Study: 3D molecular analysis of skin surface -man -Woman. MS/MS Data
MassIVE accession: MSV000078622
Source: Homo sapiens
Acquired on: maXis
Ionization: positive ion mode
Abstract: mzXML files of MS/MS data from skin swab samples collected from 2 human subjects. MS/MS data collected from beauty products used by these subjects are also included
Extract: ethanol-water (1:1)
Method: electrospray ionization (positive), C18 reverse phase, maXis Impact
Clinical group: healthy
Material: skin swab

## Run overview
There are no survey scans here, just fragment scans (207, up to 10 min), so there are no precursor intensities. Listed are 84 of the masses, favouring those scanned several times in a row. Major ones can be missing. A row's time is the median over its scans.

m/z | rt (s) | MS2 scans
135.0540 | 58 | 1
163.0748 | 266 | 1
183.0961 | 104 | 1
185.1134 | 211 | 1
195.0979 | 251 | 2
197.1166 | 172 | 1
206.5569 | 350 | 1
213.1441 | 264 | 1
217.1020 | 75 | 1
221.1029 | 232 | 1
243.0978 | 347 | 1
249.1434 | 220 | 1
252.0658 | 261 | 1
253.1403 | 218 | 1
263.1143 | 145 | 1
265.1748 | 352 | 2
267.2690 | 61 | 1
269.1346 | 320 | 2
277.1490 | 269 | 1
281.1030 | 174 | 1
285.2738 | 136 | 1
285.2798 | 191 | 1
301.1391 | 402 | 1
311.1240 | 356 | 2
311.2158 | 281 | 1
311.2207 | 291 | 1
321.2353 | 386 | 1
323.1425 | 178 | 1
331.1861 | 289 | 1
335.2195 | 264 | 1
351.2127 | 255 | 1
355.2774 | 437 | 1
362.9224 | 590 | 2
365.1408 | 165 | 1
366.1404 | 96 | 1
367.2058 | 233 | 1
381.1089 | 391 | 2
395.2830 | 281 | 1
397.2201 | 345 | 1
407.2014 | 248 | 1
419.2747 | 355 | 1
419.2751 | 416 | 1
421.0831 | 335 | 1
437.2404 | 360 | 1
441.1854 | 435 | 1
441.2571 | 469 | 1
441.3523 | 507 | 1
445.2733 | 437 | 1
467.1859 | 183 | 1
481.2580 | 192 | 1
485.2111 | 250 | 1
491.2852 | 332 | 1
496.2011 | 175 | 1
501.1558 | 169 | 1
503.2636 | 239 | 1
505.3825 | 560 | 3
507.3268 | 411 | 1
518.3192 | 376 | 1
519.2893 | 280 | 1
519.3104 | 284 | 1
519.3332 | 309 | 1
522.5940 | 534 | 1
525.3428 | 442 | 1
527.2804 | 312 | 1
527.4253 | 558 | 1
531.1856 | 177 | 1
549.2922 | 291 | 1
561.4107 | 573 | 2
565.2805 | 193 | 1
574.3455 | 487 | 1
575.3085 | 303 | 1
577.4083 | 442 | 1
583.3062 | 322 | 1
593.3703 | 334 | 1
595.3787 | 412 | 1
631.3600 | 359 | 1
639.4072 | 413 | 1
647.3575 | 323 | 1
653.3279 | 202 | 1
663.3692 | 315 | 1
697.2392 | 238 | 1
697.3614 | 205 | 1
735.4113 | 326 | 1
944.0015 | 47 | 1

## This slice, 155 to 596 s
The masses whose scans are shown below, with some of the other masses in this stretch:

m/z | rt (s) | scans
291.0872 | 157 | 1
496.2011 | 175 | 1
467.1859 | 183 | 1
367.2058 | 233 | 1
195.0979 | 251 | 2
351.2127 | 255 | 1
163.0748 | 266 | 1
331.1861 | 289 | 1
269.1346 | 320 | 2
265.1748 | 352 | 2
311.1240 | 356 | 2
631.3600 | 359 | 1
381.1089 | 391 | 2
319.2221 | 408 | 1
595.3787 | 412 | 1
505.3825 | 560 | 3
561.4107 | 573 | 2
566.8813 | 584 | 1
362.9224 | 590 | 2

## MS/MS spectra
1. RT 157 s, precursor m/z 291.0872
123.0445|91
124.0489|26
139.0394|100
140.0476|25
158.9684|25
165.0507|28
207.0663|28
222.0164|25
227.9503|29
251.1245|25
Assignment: Assigned ions: 207.0663 C11H11O4+, 139.0394 C7H7O3+, 123.0445 C7H7O2+. Tentatively epicatechin, Oc1cc(O)c2c(c1)OC(c1ccc(O)c(O)c1)C(O)C2 (C15H14O6, [M+H]+).

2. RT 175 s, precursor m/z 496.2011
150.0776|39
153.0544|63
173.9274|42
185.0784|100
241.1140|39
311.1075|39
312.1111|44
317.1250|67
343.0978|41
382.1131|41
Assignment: Best ion formula, uncertain: C20H34NO13+.

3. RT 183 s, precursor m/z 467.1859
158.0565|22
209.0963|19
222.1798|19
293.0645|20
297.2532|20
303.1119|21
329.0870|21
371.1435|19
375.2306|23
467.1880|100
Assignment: Best ion formula, uncertain: C21H32NaO10+. Another ion of the same compound would help confirm this.

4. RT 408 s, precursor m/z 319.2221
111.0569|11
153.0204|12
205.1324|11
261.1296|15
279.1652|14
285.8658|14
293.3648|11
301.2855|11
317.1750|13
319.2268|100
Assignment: Best ion formula, uncertain: C18H32NaO3+. Another ion of the same compound would help confirm this.

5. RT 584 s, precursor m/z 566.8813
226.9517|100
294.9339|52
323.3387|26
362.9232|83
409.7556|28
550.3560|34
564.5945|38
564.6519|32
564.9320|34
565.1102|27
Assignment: Likely inorganic or metal-containing ion.

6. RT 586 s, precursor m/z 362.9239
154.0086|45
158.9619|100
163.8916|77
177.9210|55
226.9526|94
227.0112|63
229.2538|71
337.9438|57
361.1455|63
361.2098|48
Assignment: Likely salt cluster ion. A better scan would help confirm this.

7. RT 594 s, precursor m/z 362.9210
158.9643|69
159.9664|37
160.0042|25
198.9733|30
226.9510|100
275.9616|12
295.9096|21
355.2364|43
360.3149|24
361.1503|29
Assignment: Likely inorganic or metal-containing ion.

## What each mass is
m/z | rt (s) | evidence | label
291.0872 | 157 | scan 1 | tentatively epicatechin, C15H14O6 [M+H]+
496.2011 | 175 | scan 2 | tentatively C20H34NO13+
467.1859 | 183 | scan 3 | tentatively C21H32NaO10+
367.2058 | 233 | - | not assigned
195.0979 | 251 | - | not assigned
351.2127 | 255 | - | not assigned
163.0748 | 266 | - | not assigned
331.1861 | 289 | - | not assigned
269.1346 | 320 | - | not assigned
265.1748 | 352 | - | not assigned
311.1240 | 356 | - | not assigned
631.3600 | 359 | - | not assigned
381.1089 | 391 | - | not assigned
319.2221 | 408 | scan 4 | tentatively C18H32NaO3+
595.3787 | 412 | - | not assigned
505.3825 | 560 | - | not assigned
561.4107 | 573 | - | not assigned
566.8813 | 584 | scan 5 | probably an inorganic or metal-containing ion
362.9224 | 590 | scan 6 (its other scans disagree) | probably a salt cluster ion